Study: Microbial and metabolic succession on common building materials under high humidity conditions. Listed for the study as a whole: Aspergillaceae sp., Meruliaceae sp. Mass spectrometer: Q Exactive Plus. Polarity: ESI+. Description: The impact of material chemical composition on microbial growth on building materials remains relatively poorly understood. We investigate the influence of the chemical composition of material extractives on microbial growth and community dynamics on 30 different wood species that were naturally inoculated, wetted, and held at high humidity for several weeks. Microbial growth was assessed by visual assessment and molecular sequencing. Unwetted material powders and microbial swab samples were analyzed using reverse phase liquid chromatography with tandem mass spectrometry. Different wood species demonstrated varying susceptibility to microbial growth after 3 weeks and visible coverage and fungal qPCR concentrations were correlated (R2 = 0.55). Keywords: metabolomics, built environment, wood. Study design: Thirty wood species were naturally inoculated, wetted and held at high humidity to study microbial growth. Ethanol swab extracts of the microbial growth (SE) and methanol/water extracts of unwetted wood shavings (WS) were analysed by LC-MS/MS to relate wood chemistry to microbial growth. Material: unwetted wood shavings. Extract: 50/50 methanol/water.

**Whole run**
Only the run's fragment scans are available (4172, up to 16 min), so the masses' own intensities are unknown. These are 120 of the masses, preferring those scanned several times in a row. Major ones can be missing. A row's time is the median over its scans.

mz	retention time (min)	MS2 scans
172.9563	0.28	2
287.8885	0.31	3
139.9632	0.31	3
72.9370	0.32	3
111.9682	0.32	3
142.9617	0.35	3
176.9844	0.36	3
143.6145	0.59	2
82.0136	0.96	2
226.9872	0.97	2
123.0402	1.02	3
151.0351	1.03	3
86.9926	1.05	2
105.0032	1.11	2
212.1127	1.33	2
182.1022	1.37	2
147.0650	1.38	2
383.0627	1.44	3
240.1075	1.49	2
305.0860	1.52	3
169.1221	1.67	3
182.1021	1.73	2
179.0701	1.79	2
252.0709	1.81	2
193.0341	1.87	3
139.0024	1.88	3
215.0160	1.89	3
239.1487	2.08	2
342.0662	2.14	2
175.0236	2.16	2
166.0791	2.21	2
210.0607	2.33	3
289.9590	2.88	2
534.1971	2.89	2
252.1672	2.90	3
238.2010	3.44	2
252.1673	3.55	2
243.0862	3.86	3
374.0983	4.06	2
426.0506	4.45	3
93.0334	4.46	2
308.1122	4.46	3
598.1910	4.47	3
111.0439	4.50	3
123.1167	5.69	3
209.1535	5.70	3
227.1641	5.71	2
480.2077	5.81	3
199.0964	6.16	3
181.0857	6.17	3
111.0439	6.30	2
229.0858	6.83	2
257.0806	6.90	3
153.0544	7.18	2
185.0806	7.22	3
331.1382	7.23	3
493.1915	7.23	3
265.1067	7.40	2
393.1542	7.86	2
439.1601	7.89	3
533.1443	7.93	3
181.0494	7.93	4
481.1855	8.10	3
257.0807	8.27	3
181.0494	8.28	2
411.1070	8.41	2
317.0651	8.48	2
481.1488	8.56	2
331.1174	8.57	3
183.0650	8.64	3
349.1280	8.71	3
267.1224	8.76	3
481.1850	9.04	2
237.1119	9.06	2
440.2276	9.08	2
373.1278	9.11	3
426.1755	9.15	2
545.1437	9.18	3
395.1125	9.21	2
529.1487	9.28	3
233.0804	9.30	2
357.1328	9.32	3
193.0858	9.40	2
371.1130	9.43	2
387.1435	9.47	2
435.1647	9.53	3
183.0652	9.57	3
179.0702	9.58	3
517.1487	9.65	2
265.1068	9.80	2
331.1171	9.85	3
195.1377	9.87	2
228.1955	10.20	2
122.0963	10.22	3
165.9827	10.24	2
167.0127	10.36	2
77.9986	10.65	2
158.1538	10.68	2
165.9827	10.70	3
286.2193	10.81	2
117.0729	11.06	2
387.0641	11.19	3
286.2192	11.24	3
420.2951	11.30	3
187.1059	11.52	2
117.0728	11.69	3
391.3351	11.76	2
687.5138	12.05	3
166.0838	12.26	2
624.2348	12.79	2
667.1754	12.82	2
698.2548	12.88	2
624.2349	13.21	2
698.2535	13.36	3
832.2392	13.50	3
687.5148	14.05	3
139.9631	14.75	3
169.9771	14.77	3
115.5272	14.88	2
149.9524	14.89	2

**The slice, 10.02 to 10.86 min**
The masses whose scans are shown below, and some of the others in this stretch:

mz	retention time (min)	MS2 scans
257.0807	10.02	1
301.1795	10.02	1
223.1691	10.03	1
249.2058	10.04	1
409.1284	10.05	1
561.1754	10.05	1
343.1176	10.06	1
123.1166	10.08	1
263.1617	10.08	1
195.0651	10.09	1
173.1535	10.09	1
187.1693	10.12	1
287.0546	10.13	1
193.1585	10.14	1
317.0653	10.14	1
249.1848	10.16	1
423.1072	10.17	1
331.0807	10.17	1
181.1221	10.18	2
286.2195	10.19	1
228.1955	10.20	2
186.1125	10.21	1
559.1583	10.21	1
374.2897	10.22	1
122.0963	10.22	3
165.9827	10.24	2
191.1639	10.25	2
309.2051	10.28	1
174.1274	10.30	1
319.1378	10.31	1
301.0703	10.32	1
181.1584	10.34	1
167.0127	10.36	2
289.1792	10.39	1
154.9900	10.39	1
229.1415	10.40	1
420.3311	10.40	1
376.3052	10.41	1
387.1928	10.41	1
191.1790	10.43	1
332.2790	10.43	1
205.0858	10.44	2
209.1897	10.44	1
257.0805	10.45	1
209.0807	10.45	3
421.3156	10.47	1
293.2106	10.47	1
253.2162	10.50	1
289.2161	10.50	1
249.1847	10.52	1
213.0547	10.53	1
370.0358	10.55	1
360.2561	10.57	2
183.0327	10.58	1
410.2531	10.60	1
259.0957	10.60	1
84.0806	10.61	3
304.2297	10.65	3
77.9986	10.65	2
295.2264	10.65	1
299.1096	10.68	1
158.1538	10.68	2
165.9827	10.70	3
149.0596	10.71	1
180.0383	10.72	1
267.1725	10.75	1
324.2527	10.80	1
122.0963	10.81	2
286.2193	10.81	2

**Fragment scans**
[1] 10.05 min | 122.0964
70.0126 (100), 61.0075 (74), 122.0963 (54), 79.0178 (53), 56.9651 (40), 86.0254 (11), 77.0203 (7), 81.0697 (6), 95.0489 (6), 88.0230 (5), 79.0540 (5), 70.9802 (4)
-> Best ion formula, uncertain: C8H12N+. This spectrum alone may not be enough to confirm it. Much of the strong signal is not assigned to this ion.

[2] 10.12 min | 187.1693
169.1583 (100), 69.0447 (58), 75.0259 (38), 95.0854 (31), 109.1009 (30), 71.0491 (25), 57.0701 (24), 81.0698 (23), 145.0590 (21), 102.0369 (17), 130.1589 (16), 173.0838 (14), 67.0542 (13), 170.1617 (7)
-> Likely formula C11H22O2 ([M+H]+, ion C11H23O2+).
Fragment ions: 169.1583: C11H21O+ (loss of H2O); 109.1009: C8H13+; 95.0854: C7H11+; 81.0698: C6H9+; 71.0491: C4H7O+; 67.0542: C5H7+; 57.0701: C4H9+

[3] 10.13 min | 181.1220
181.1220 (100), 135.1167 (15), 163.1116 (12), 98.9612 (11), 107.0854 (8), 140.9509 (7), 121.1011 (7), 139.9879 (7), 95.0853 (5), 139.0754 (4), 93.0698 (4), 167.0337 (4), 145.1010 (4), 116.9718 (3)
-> Likely formula C11H16O2 ([M+H]+, ion C11H17O2+).
Candidates for C11H16O2 [M+H]+, with the chance of each: Dihydroactinidiolide, CC1(C)CCCC2(C)OC(=O)C=C12 (0.15); something else (0.85)
Fragment ions: 181.1220: precursor; 163.1116: C11H15O+ (loss of H2O); 145.1010: C11H13+ (loss of 2 H2O); 139.0754: C8H11O2+ (loss of C3H6); 135.1167: C10H15+ (loss of CH2O2); 121.1011: C9H13+ (loss of C2H4O2); 107.0854: C8H11+ (loss of C3H6O2); 95.0853: C7H11+ (loss of C4H6O2); 93.0698: C7H9+ (loss of C4H8O2)

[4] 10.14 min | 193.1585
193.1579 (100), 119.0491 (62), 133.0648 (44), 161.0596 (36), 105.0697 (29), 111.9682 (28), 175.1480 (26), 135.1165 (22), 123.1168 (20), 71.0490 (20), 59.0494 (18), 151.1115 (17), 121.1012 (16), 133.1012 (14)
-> Ion formula C13H21O+; adduct and structure open. May be an in-source fragment.
Fragment ions: 193.1579: precursor; 175.1480: C13H19+ (loss of H2O); 151.1115: C10H15O+ (loss of C3H6); 135.1165: C10H15+ (loss of C3H6O); 133.1012: C10H13+ (loss of C3H8O); 123.1168: C9H15+ (loss of C4H6O); 121.1012: C9H13+ (loss of C4H8O); 105.0697: C8H9+ (loss of C5H12O); 71.0490: C4H7O+; 59.0494: C3H7O+

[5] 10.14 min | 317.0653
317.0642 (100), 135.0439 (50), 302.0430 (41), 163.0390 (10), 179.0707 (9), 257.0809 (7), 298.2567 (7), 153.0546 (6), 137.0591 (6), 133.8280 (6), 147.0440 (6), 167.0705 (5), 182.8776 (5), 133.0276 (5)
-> Ion formula C16H13O7+; adduct and structure open. Likely class: Flavonoids.
Fragment ions: 317.0642: precursor; 302.0430: C15H10O7+•; 163.0390: C9H7O3+; 153.0546: C8H9O3+; 147.0440: C9H7O2+; 137.0591: C8H9O2+; 135.0439: C8H7O2+; 133.0276: C8H5O2+

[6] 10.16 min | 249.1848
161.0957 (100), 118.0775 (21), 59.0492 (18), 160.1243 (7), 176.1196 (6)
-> Ion formula C16H25O2+; adduct and structure open. May be an in-source fragment.
Fragment ions: 161.0957: C11H13O+ (loss of C5H12O); 118.0775: C9H10+•; 59.0492: C3H7O+

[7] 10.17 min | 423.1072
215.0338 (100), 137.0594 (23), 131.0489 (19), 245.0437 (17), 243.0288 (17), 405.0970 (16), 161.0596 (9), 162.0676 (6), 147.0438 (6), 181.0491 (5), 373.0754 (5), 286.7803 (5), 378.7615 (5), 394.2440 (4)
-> Ion formula C23H19O8+; adduct and structure open. Likely class: Benzodioxanes.
Fragment ions: 405.0970: C23H17O7+ (loss of H2O); 245.0437: C13H9O5+; 243.0288: C13H7O5+; 215.0338: C12H7O4+; 181.0491: C9H9O4+; 161.0596: C10H9O2+; 147.0438: C9H7O2+; 137.0594: C8H9O2+; 131.0489: C9H7O+

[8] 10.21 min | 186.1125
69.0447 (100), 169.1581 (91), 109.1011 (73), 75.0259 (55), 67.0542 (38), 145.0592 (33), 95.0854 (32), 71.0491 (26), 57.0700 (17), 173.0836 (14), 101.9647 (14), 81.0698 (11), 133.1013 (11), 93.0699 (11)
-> Best ion formula, uncertain: C9H16NO3+. This spectrum alone may not be enough to confirm it. Much of the strong signal is not assigned to this ion.

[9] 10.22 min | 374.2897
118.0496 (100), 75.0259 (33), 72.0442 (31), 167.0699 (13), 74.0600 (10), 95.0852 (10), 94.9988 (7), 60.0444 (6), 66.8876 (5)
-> Best ion formula, uncertain: C20H40NO5+.
Fragment ions: 167.0699: C9H11O3+; 118.0496: C4H8NO3+; 95.0852: C7H11+; 74.0600: C3H8NO+; 72.0442: C3H6NO+; 60.0444: C2H6NO+

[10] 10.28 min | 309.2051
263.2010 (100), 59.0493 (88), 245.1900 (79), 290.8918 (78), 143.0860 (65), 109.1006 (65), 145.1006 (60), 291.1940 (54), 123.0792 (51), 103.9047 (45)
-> Best ion formula, uncertain: C18H29O4+.
Fragment ions: 291.1940: C18H27O3+ (loss of H2O); 263.2010: C17H27O2+ (loss of CH2O2); 245.1900: C17H25O+ (loss of CH2O2 + H2O); 145.1006: C11H13+; 143.0860: C11H11+; 109.1006: C8H13+; 59.0493: C3H7O+

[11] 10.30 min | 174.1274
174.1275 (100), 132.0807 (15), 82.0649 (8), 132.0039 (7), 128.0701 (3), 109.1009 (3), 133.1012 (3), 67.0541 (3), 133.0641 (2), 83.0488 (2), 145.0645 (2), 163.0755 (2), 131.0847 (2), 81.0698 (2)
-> Ion formula C12H16N+; adduct and structure open.
Fragment ions: 174.1275: precursor; 133.1012: C10H13+ (loss of C2H3N); 132.0807: C9H10N+ (loss of C3H6); 131.0847: C10H11+ (loss of C2H5N); 109.1009: C8H13+ (loss of C4H3N); 82.0649: C5H8N+ (loss of C7H8); 81.0698: C6H9+ (loss of C6H7N); 67.0541: C5H7+

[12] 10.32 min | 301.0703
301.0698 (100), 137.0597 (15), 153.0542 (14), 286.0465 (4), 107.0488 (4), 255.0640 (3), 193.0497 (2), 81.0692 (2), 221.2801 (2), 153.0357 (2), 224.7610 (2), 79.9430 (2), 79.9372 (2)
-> Ion formula C16H13O6+; adduct and structure open.
Fragment ions: 301.0698: precursor; 286.0465: C15H10O6+•; 255.0640: C15H11O4+ (loss of CH2O2); 193.0497: C10H9O4+; 153.0542: C8H9O3+; 137.0597: C8H9O2+; 107.0488: C7H7O+

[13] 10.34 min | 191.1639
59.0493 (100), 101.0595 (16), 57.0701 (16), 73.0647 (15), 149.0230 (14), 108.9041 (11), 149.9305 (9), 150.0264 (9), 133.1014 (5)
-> Likely formula C10H22O3 ([M+H]+, ion C10H23O3+). Likely class: Organooxygen compounds.
Candidates for C10H22O3 [M+H]+, with the chance of each: 1-(1-butoxypropan-2-yloxy)propan-2-ol, CCCCOCC(C)OCC(C)O (0.17); 3-(3-butoxypropoxy)propan-1-ol, CCCCOCCCOCCCO (in silico) (0.03); something else (0.80)
Fragment ions: 101.0595: C5H9O2+; 73.0647: C4H9O+; 59.0493: C3H7O+; 57.0701: C4H9+

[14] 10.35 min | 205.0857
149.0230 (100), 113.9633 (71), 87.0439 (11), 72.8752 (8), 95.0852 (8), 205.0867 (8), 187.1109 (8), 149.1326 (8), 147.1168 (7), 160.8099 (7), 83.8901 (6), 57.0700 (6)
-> Ion formula C12H13O3+; adduct and structure open.
Candidates for C12H14O4 [M+H-H2O]+, with the chance of each: Diethyl phthalate, CCOC(=O)c1ccccc1C(=O)OCC (0.29); Monobutyl phthalate, CCCCOC(=O)c1ccccc1C(=O)O (0.10); something else (0.61)
Fragment ions: 205.0867: precursor; 149.0230: C8H5O3+ (loss of C4H8); 87.0439: C4H7O2+; 57.0700: C4H9+

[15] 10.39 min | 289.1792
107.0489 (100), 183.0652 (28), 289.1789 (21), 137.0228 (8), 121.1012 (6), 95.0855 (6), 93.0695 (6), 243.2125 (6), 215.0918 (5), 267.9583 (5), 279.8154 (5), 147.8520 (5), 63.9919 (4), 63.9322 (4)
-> Best ion formula, uncertain: C18H25O3+.
Candidates for C18H24O3 [M+H]+, with the chance of each: CC1=CC(C)C2(CO)COC(c3ccc(O)cc3)C1C2C (0.11); something else (0.89)
Fragment ions: 289.1789: precursor; 137.0228: C7H5O3+; 121.1012: C9H13+; 107.0489: C7H7O+; 95.0855: C7H11+; 93.0695: C7H9+

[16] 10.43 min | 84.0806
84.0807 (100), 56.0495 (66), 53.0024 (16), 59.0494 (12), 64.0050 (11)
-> Ion formula C5H10N+; adduct and structure open.
Candidates for C5H11NO [M+H-H2O]+, with the chance of each: Isovaleramide, CC(C)CC(N)=O (0.12); N-Isobutylformamide, CC(C)CNC=O (0.05); Pentanamide, CCCCC(N)=O (0.03); something else (0.80)
Fragment ions: 84.0807: precursor; 56.0495: C3H6N+ (loss of C2H4)

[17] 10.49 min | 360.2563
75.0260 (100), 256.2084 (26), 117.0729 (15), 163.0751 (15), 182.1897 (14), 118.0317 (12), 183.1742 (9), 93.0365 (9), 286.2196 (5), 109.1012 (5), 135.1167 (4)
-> Best ion formula, uncertain: C19H38NO3S+. Another ion of the same compound would help confirm this.
Fragment ions: 286.2196: C16H32NOS+ (loss of C3H6O2); 256.2084: C15H30NS+; 183.1742: C12H23O+; 182.1897: C12H24N+; 163.0751: C10H11O2+; 135.1167: C10H15+; 118.0317: C4H8NOS+; 117.0729: C6H13S+; 109.1012: C8H13+; 93.0365: C3H9OS+; 75.0260: C3H7S+

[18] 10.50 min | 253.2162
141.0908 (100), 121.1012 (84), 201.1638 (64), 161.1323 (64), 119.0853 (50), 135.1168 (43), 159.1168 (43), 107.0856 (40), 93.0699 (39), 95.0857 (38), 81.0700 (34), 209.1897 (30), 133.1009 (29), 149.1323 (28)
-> Ion formula C16H29O2+; adduct and structure open.
Fragment ions: 209.1897: C14H25O+ (loss of C2H4O); 201.1638: C15H21+; 149.1323: C11H17+; 141.0908: C8H13O2+; 135.1168: C10H15+; 133.1009: C10H13+; 121.1012: C9H13+; 119.0853: C9H11+; 107.0856: C8H11+; 95.0857: C7H11+; 93.0699: C7H9+; 81.0700: C6H9+

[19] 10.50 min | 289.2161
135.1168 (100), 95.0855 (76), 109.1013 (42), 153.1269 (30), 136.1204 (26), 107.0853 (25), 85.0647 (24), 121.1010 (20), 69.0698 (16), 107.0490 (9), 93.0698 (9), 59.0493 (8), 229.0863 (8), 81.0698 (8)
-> Ion formula C19H29O2+; adduct and structure open.
Fragment ions: 153.1269: C10H17O+; 135.1168: C10H15+; 121.1010: C9H13+; 109.1013: C8H13+; 107.0853: C8H11+; 107.0490: C7H7O+; 95.0855: C7H11+; 93.0698: C7H9+; 85.0647: C5H9O+; 81.0698: C6H9+; 69.0698: C5H9+; 59.0493: C3H7O+

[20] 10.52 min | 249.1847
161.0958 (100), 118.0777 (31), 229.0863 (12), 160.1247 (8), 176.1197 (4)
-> Ion formula C16H25O2+; adduct and structure open. May be an in-source fragment.
Fragment ions: 161.0958: C11H13O+ (loss of C5H12O); 118.0777: C9H10+•

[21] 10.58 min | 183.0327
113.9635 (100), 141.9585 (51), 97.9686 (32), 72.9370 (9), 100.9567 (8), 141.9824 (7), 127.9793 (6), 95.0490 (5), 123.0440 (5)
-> Likely inorganic or metal-containing ion.

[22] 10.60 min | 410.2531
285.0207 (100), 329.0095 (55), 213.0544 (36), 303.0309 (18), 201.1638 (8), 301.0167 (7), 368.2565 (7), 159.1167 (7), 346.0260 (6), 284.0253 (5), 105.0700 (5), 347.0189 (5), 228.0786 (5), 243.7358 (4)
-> By mass alone: 159.1167 C12H15+, 105.0700 C8H9+. Formula: undetermined. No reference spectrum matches.

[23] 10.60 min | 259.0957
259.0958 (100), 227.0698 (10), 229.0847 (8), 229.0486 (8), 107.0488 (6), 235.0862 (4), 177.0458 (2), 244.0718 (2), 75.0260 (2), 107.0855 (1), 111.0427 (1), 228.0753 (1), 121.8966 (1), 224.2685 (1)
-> Ion formula C15H15O4+; adduct and structure open.
Fragment ions: 259.0958: precursor; 244.0718: C14H12O4+•; 229.0847: C14H13O3+ (loss of CH2O); 229.0486: C13H9O4+ (loss of C2H6); 227.0698: C14H11O3+ (loss of CH4O); 107.0855: C8H11+; 107.0488: C7H7O+

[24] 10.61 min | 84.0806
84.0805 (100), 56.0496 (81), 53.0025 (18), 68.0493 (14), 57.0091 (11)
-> Ion formula C5H10N+; adduct and structure open.
Candidates for C5H11NO [M+H-H2O]+, with the chance of each: N-Butylformamide, CCCCNC=O (0.28); Isovaleramide, CC(C)CC(N)=O (0.10); N-Isobutylformamide, CC(C)CNC=O (0.06); N-propylacetamide, CCCNC(C)=O (0.05); Pentanamide, CCCCC(N)=O (0.05); something else (0.46)
Fragment ions: 84.0805: precursor; 68.0493: C4H6N+ (loss of CH4); 56.0496: C3H6N+ (loss of C2H4)

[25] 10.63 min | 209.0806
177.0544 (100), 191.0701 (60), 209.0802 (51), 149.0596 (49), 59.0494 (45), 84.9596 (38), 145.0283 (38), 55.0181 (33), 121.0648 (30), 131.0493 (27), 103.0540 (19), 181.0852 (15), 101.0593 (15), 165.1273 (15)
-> Ion formula C11H13O4+; adduct and structure open.
Candidates for C11H12O4 [M+H]+, with the chance of each: Sinapaldehyde, COc1cc(C=CC=O)cc(OC)c1O (0.19); Methyl ferulate, COC(=O)C=Cc1ccc(O)c(OC)c1 (0.06); something else (0.75)
Fragment ions: 209.0802: precursor; 191.0701: C11H11O3+ (loss of H2O); 181.0852: C10H13O3+ (loss of CO); 177.0544: C10H9O3+ (loss of CH4O); 149.0596: C9H9O2+ (loss of C2H4O2); 145.0283: C9H5O2+; 131.0493: C9H7O+ (loss of C2H6O3); 121.0648: C8H9O+ (loss of C3H4O3); 103.0540: C8H7+; 101.0593: C5H9O2+; 59.0494: C3H7O+; 55.0181: C3H3O+

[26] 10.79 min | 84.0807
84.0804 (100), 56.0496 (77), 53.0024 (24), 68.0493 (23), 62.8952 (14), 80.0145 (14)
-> Likely formula C5H9N ([M+H]+, ion C5H10N+).
Candidates for C5H9N [M+H]+, with the chance of each: Pentanenitrile, CCCCC#N (0.30); 1,2,3,6-Tetrahydropyridine, C1=CCNCC1 (0.10); 2-methyl-1-pyrroline, CC1=NCCC1 (0.04); something else (0.56)
Fragment ions: 84.0804: precursor; 68.0493: C4H6N+ (loss of CH4); 56.0496: C3H6N+ (loss of C2H4)

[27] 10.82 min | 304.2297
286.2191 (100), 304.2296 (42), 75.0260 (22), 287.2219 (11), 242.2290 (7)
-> Mass differences fit H2O to 286.2191. Formula candidates: C16H34NO2S+, score 0.43. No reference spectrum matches.

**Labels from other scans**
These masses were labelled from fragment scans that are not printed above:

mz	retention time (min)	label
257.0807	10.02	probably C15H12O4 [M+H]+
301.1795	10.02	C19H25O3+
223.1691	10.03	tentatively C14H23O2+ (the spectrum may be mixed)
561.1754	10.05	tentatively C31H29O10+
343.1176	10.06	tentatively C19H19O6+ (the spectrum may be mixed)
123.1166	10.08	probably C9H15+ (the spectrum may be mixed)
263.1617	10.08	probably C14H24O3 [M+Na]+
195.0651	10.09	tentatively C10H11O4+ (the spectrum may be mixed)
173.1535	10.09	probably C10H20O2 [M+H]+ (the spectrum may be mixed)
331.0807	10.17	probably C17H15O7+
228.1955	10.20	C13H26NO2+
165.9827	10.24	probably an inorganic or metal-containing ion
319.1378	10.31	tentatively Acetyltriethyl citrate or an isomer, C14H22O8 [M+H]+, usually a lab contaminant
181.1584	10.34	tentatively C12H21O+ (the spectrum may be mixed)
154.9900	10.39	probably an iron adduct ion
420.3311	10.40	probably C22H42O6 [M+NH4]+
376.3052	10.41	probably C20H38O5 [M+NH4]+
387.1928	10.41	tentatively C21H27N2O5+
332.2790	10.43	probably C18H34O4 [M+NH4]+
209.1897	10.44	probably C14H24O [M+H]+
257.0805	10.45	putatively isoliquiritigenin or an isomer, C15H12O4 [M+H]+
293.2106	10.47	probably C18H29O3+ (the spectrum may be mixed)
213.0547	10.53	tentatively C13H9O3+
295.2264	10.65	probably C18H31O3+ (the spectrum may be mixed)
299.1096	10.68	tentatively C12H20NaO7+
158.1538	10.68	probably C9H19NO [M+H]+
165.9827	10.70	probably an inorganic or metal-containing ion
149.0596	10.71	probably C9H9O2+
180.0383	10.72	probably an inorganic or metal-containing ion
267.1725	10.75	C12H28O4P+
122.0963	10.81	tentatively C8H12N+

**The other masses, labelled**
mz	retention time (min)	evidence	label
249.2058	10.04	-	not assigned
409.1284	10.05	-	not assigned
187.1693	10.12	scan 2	probably C11H22O2 [M+H]+
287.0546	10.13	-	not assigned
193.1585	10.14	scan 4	C13H21O+
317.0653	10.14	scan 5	C16H13O7+
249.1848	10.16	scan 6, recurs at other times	C16H25O2+ (perhaps background, or a peak's tail)
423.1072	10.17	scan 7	C23H19O8+
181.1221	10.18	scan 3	probably C11H16O2 [M+H]+
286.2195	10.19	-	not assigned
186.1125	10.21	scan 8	tentatively C9H16NO3+ (the spectrum may be mixed)
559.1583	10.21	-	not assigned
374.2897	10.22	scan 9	tentatively C20H40NO5+
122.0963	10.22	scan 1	tentatively C8H12N+ (the spectrum may be mixed)
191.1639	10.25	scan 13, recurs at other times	probably C10H22O3 [M+H]+ (perhaps background, or a peak's tail)
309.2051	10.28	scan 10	tentatively C18H29O4+
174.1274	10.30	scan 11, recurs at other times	C12H16N+ (perhaps background, or a peak's tail)
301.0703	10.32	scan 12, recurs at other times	C16H13O6+ (perhaps background, or a peak's tail)
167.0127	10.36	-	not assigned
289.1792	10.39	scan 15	tentatively C18H25O3+
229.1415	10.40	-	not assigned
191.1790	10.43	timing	probably [M+H-H2O]+ of the molecule that gives 209.1897 (C14H24O)
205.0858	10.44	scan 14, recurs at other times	C12H13O3+ (perhaps background, or a peak's tail)
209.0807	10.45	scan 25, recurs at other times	C11H13O4+ (perhaps background, or a peak's tail)
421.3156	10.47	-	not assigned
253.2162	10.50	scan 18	C16H29O2+
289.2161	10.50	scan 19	C19H29O2+
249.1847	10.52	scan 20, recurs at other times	C16H25O2+ (perhaps background, or a peak's tail)
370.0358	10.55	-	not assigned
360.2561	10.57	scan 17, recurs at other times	tentatively C19H38NO3S+ (perhaps background, or a peak's tail)
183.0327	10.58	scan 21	probably an inorganic or metal-containing ion
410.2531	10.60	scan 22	not assigned
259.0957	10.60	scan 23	C15H15O4+
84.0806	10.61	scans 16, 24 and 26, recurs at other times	probably C5H9N [M+H]+ (perhaps background, or a peak's tail)
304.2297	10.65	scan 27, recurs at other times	not assigned (perhaps background, or a peak's tail)
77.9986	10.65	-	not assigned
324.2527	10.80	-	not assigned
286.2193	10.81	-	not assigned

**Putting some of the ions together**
- At 10.44 min, 2 masses probably come from one molecule, C14H24O: 209.1897 [M+H]+ and 191.1790 [M+H-H2O]+.